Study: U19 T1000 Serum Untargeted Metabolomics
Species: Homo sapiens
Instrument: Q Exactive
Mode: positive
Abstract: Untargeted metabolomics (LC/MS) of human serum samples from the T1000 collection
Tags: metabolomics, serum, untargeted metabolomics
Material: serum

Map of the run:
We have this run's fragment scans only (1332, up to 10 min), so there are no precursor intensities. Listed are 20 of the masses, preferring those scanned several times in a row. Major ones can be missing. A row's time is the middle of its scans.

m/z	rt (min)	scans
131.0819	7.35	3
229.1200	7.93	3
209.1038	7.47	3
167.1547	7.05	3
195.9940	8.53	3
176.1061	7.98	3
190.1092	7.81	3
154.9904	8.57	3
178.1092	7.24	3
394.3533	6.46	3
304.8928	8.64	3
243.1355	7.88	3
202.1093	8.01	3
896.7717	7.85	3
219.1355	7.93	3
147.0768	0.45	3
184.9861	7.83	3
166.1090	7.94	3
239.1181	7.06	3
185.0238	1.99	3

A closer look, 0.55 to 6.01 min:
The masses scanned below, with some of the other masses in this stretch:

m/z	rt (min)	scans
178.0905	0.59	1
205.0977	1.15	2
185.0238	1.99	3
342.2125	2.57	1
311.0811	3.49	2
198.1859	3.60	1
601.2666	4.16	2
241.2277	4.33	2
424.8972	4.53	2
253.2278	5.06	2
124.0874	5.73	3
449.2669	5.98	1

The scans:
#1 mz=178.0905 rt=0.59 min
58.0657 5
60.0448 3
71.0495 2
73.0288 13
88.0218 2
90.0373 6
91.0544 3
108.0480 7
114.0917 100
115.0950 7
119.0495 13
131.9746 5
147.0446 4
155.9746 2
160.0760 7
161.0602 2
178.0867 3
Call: Best ion formula, uncertain: C7H16NO2S+. This spectrum alone may not be enough to confirm it.

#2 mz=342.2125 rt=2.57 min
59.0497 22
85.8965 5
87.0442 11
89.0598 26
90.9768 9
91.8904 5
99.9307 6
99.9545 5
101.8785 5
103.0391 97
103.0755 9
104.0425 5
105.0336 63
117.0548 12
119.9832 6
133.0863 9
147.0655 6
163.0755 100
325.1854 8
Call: Ion C14H32NO8+, likely [M+NH4]+ of C14H28O8; structure open. Likely class: Carboxylic acids and derivatives. A better scan would help confirm this.
Chance of each structure for C14H28O8 [M+NH4]+: 44% COCCOCCOCCOCCOCCOCC(=O)OC; 3% COCCOCCOCCOCCOCCOCCC(=O)O; 53% not listed

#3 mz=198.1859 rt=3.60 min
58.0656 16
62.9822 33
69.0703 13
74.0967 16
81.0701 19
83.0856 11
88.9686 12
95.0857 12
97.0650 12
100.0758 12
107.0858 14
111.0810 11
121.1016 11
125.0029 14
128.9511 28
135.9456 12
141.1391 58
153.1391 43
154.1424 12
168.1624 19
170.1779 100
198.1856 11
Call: Best ion formula, uncertain: C12H24NO+. This ion alone may not settle the call. Some main peaks are unassigned, so the spectrum may be mixed.

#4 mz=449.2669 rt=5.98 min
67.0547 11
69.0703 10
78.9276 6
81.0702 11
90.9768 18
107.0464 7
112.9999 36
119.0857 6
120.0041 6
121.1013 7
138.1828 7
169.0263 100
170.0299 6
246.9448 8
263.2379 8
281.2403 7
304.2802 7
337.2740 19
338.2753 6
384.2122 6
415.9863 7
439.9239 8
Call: Fragments: 169.0263 C4H10O5P+, 112.9999 CH6O4P+. Tentatively CCCCCC=CCC=CCCCCCCCC(=O)OCC(O)COP(=O)(O)OC or a related isomer (C22H41O7P, [M+H]+).

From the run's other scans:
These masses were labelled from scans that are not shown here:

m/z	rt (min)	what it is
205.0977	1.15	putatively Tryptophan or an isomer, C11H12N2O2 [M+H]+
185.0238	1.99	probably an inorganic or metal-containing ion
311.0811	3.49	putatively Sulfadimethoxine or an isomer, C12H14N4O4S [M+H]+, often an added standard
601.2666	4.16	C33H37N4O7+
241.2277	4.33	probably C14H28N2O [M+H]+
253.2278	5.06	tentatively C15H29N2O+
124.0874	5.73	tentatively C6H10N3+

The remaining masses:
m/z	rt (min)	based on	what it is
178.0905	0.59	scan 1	tentatively C7H16NO2S+
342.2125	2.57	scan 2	probably C14H28O8 [M+NH4]+
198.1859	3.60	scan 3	tentatively C12H24NO+ (the spectrum may be mixed)
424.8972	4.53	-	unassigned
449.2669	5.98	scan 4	tentatively CCCCCC=CCC=CCCCCCCCC(=O)OCC(O)COP(=O)(O)OC or an isomer, C22H41O7P [M+H]+